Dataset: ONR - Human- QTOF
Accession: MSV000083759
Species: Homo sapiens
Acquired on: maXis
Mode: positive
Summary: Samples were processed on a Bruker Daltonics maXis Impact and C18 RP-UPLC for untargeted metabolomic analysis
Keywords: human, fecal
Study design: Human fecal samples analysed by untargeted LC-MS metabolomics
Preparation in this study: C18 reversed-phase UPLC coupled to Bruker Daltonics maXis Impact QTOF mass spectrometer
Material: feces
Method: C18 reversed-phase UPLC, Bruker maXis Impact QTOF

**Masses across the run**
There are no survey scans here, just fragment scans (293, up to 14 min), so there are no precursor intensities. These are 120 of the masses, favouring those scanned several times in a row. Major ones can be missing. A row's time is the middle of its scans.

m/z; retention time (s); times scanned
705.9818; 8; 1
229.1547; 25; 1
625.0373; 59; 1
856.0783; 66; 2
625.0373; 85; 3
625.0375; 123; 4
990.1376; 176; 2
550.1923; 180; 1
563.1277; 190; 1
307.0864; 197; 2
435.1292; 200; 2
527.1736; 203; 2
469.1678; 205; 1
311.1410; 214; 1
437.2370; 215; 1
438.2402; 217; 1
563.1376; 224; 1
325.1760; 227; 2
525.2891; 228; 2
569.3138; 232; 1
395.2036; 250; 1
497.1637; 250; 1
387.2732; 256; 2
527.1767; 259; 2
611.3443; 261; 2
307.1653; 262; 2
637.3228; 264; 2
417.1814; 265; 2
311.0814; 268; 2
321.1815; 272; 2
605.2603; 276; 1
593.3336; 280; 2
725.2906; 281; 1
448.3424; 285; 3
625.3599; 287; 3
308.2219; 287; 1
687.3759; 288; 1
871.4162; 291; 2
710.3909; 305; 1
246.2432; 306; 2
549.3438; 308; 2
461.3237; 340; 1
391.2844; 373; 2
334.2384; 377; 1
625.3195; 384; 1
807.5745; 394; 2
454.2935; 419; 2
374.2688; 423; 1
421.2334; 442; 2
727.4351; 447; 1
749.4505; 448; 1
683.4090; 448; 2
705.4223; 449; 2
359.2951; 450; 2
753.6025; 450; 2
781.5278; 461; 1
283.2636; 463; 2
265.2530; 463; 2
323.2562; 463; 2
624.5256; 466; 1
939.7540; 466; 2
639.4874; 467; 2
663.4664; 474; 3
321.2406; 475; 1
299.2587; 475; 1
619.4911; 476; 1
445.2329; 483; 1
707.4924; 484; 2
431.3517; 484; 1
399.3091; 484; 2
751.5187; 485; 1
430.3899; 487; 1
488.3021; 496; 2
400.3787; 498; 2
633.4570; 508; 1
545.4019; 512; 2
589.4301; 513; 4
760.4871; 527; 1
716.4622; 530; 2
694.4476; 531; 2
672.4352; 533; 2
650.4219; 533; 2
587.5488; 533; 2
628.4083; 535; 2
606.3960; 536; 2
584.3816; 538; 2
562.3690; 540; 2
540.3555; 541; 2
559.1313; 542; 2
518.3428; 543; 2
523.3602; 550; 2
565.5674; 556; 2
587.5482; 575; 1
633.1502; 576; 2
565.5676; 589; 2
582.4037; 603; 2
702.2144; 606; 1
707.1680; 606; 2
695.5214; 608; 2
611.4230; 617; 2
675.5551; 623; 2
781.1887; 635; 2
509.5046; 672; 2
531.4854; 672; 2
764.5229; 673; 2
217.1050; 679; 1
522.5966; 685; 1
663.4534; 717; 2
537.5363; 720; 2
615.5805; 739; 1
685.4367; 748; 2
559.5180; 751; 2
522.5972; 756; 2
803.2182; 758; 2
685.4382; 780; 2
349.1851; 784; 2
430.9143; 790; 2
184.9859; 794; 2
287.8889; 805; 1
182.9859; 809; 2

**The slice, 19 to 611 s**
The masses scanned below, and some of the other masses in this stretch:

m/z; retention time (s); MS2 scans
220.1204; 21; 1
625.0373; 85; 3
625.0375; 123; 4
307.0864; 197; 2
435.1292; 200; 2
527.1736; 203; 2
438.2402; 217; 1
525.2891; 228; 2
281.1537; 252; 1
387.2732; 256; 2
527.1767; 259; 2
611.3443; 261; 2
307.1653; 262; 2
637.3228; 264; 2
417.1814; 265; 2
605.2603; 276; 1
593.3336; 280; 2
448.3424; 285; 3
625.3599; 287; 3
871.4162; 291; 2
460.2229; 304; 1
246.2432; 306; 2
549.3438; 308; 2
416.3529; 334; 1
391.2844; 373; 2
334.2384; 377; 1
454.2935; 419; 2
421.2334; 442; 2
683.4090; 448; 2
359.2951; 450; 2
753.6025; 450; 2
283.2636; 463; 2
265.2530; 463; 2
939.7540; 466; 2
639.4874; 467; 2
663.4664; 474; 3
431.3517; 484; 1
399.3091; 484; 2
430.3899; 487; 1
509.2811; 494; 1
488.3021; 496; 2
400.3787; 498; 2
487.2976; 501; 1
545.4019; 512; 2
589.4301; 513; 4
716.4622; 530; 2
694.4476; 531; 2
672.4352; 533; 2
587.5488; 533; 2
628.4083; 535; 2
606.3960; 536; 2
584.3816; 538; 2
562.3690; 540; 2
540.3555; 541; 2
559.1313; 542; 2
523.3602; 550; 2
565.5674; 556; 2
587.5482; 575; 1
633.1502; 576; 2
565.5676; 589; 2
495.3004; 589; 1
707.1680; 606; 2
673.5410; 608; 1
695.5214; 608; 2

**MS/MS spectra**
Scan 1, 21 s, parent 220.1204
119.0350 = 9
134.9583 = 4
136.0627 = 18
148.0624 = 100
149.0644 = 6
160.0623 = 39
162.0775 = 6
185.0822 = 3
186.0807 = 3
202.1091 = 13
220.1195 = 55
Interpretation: Neutral losses: H2O to 202.1091. Assigned ions: 160.0623 C7H6N5+, 148.0624 C6H6N5+, 136.0627 C5H6N5+. Likely Zeatin, CC(=CCNc1nc[nH]c2ncnc1-2)CO (C10H13N5O, [M+H]+). Likely class: Imidazopyrimidines.
Possible structures for C10H13N5O [M+H]+ (probability): Zeatin, CC(=CCNc1nc[nH]c2ncnc1-2)CO, p=0.89; something else, p=0.11

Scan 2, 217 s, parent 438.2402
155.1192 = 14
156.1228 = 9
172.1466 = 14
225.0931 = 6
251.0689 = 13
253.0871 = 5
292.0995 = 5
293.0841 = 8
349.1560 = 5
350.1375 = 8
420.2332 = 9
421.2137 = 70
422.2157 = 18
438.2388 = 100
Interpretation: Neutral losses: NH3 to 421.2137. Best ion formula, uncertain: C25H32N3O4+. This scan alone may not settle the call.
Possible structures for C25H31N3O4 [M+H]+ (probability): Lunarine, O=C1CCC23C=CC(=O)NCCCCNCCCNC(=O)C=Cc4ccc(c2c4)OC3C1, p=0.09; O=C1CCC23C=CC(=O)NCCCNCCCCNC(=O)C=Cc4ccc(c2c4)OC3C1, p=0.04; something else, p=0.87

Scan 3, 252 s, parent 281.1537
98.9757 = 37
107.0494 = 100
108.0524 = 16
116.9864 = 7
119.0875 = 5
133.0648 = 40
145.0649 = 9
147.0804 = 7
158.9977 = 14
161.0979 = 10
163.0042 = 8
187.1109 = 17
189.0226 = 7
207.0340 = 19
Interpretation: Ion C19H21O2+, likely [M+H]+ of C19H20O2; structure open. This scan alone may not settle the call.

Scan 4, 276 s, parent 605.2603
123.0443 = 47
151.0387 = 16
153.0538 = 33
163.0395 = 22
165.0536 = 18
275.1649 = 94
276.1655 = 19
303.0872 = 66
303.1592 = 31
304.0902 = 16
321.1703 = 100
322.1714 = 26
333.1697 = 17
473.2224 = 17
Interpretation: Fragments: 321.1703 C18H25O5+, 275.1649 C17H23O3+. Best ion formula, uncertain: C31H41O12+.

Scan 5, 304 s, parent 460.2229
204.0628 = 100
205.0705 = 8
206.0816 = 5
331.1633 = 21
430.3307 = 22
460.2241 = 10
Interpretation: Best ion formula, uncertain: C25H31N3NaO4+. This ion alone may not settle the call.

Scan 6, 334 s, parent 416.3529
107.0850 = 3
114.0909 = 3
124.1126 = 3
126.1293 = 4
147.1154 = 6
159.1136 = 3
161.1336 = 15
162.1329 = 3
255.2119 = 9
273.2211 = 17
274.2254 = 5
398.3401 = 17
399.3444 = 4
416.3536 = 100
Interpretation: Ion formula C27H46NO2+; adduct and structure open. This scan alone may not settle the call.

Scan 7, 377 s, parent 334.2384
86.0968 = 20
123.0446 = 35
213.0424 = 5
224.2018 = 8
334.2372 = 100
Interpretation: Fragment formulas: 224.2018 C14H26NO+, 123.0446 C7H7O2+, 86.0968 C5H12N+. Ion C20H32NO3+, likely [M+H]+ of C20H31NO3; structure open.

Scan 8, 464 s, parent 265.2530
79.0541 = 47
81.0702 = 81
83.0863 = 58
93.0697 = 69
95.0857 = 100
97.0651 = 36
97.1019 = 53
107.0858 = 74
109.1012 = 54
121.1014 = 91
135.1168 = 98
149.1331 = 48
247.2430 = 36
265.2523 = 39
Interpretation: Neutral losses: H2O to 247.2430. Ion formula C18H33O+; adduct and structure open. Likely class: Fatty Acyls.

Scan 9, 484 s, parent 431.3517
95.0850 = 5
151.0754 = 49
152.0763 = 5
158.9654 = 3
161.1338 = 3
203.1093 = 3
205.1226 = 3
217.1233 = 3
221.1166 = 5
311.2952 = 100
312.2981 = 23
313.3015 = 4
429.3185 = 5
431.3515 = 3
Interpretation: Ion C28H47O3+, likely [M+H]+ of C28H46O3; structure open. Likely class: Prenol lipids. This scan alone may not settle the call.
Possible structures for C28H46O3 [M+H]+ (probability): Cc1c(O)cc2c(c1C)OC(C)(C(=O)CCC(C)CCCC(C)CCCC(C)C)CC2 (in silico), p=0.07; Cc1c(O)cc2c(c1C)OC(C)(CCCC(C)CCCC(C)CCCC(C)C)CC2=O, p=0.04; something else, p=0.89

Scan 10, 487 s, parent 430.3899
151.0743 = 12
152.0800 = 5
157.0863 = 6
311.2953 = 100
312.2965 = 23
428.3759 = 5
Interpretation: Fragments: 311.2953 C20H39O2+, 157.0863 C8H13O3+. [M]+ of C25H52NO4; a weak lead is bis(2-hydroxyethyl)-methyl-(2-octadecanoyloxyethyl)azanium, CCCCCCCCCCCCCCCCCC(=O)OCC[N+](C)(CCO)CCO or something close to it.

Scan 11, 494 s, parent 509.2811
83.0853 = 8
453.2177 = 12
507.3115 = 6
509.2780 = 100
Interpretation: Neutral losses: C4H8 to 453.2177. Ion C29H43NaO4P+, likely [M+Na]+ of C29H43O4P; structure open. This ion alone may not settle the call.

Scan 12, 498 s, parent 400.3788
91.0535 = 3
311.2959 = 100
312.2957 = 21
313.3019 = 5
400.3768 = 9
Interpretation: [M]+ of C24H50NO3; a weak lead is 2-hydroxyethyl-dimethyl-(2-octadecanoyloxyethyl)azanium, CCCCCCCCCCCCCCCCCC(=O)OCC[N+](C)(C)CCO or something close to it.

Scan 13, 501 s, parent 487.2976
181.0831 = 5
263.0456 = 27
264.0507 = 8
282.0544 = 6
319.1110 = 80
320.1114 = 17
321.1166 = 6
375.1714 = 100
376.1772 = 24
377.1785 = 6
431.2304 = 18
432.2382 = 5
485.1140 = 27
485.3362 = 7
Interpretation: Ion formula C29H44O4P+; adduct and structure open. This scan alone may not settle the call.

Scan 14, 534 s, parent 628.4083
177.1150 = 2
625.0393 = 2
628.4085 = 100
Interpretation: Best ion formula, uncertain: C30H62NO10S+. This scan alone may not settle the call.

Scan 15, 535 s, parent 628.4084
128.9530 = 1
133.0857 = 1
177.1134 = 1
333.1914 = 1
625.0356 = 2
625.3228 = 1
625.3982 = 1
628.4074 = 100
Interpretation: Best ion formula, uncertain: C30H62NO10S+. This scan alone may not settle the call.

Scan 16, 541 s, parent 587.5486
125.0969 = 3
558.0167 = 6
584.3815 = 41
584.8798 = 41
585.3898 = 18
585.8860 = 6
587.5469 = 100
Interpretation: Ion formula C36H72N2NaO2+; adduct and structure open. This ion alone may not settle the call. Some main peaks are unassigned, so the spectrum may be mixed.

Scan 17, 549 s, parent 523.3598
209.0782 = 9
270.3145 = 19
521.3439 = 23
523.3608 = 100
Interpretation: Best ion formula, uncertain: C28H52NaO7+. This scan alone may not settle the call.

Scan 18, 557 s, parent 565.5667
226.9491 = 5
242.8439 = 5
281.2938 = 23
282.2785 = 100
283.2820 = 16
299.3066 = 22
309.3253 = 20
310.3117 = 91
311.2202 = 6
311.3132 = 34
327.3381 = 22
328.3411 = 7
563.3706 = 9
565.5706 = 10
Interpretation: Ion formula C36H73N2O2+; adduct and structure open. This scan alone may not settle the call.

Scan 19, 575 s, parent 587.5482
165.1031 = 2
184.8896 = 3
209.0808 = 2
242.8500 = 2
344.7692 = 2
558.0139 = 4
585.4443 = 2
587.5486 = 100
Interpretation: Best ion formula, uncertain: C36H72N2NaO2+. This ion alone may not settle the call.

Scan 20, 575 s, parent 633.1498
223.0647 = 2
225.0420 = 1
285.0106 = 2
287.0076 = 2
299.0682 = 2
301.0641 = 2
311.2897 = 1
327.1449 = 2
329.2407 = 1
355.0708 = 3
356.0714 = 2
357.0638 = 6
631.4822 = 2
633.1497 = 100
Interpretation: Reads as siloxane background ion.

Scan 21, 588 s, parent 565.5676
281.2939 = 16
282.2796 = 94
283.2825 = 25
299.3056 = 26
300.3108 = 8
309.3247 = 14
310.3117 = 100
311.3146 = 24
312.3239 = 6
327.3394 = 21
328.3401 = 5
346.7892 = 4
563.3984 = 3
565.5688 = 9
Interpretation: [M+H]+ of C36H72N2O2; probably N-[2-(hexadecanoylamino)ethyl]octadecanamide, CCCCCCCCCCCCCCCCCC(=O)NCCNC(=O)CCCCCCCCCCCCCCC or a near isomer. Likely class: Fatty Acyls. This scan alone may not settle the call.

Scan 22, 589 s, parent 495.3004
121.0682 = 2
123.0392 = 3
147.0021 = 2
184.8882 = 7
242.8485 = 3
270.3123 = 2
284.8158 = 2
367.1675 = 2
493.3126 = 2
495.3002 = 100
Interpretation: Ion formula C29H45NaO3P+; adduct and structure open. This ion alone may not settle the call.

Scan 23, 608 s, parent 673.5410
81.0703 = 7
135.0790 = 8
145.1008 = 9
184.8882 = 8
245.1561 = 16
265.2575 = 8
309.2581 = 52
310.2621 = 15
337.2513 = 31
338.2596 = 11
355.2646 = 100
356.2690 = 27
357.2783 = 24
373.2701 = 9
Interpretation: [M+H]+ of C42H72O6; probably CCCCCCCCC=CCCCCCCCC(=O)OC1CCC2(C)C(C1)CC(O)C1C2CC(O)C2(C)C(C(C)CCC(=O)O)CCC12 or a near isomer. This scan alone may not settle the call.

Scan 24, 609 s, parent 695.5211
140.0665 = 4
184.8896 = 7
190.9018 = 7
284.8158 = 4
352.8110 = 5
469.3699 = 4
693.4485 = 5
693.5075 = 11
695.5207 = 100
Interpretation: Elutes with scan 23, and the two masses fit one molecule, C42H72O6, as [M+H]+ there and [M+Na]+ here. Without that clue: Reads as inorganic or metal-containing ion.

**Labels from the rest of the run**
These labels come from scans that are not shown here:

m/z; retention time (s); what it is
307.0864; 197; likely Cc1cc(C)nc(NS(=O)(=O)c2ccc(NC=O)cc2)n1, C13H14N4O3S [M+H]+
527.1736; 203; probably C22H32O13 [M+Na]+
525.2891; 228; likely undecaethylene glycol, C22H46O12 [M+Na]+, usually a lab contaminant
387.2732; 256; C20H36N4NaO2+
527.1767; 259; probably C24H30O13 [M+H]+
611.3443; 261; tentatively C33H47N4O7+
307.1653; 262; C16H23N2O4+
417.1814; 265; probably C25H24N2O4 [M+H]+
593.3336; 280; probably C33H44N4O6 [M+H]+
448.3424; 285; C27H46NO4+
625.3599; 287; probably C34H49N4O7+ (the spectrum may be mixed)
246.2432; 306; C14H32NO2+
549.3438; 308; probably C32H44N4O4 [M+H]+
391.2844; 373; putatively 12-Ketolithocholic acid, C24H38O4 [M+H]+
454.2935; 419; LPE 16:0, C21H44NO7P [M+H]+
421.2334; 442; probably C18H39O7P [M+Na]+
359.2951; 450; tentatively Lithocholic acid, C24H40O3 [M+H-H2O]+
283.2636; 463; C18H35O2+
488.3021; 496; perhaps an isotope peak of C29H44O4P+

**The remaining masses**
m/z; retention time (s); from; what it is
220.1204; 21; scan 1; likely Zeatin, C10H13N5O [M+H]+
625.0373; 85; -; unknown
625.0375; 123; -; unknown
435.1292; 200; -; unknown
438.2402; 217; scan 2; tentatively C25H32N3O4+
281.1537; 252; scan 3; probably C19H20O2 [M+H]+
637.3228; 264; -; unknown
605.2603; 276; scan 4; tentatively C31H41O12+
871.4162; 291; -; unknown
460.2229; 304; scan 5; tentatively C25H31N3NaO4+
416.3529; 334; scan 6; probably C27H46NO2+
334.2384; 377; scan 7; probably C20H31NO3 [M+H]+
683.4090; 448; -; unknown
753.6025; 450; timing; probably [2M+H]+ of the molecule that gives 359.2951 (tentatively Lithocholic acid)
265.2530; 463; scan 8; C18H33O+
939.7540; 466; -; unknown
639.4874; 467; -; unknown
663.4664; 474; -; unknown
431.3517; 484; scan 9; probably C28H46O3 [M+H]+
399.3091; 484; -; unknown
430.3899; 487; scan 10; tentatively bis(2-hydroxyethyl)-methyl-(2-octadecanoyloxyethyl)azanium or an isomer, C25H52NO4 [M]+, usually a lab contaminant
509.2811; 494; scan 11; probably C29H43O4P [M+Na]+
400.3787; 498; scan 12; tentatively 2-hydroxyethyl-dimethyl-(2-octadecanoyloxyethyl)azanium or an isomer, C24H50NO3 [M]+, usually a lab contaminant
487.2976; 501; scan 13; probably C29H44O4P+
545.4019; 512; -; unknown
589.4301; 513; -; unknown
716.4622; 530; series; probably a PEG-type polymer or detergent, in a series with steps of C2H4O
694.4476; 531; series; probably a PEG-type polymer or detergent, in a series with steps of C2H4O
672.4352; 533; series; probably a PEG-type polymer or detergent, in a series with steps of C2H4O
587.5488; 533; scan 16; probably C36H72N2NaO2+ (the spectrum may be mixed)
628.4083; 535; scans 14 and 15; tentatively C30H62NO10S+, in a PEG-type series, so probably a contaminant
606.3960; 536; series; probably a PEG-type polymer or detergent, in a series with steps of C2H4O
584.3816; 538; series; probably a PEG-type polymer or detergent, in a series with steps of C2H4O
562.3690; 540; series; probably a PEG-type polymer or detergent, in a series with steps of C2H4O
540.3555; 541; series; probably a PEG-type polymer or detergent, in a series with steps of C2H4O
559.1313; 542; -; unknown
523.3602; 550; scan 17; tentatively C28H52NaO7+
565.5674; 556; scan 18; probably C36H73N2O2+
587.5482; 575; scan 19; tentatively C36H72N2NaO2+
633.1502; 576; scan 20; probably a siloxane background ion
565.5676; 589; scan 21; likely N-[2-(hexadecanoylamino)ethyl]octadecanamide or an isomer, C36H72N2O2 [M+H]+, usually a lab contaminant
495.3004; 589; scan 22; probably C29H45NaO3P+
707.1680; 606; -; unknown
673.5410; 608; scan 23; likely CCCCCCCCC=CCCCCCCCC(=O)OC1CCC2(C)C(C1)CC(O)C1C2CC(O)C2(C)C(C(C)CCC(=O)O)CCC12 or an isomer, C42H72O6 [M+H]+
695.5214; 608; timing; probably [M+Na]+ of the molecule that gives 673.5410 (C42H72O6)

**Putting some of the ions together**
- At 450 s, 2 masses probably come from one molecule, tentatively Lithocholic acid (C24H40O3): 359.2951 [M+H-H2O]+ and 753.6025 [2M+H]+.
- At 608 s, 2 masses probably come from one molecule, likely CCCCCCCCC=CCCCCCCCC(=O)OC1CCC2(C)C(C1)CC(O)C1C2CC(O)C2(C)C(C(C)CCC(=O)O)CCC12 or an isomer (C42H72O6): 673.5410 [M+H]+ and 695.5214 [M+Na]+.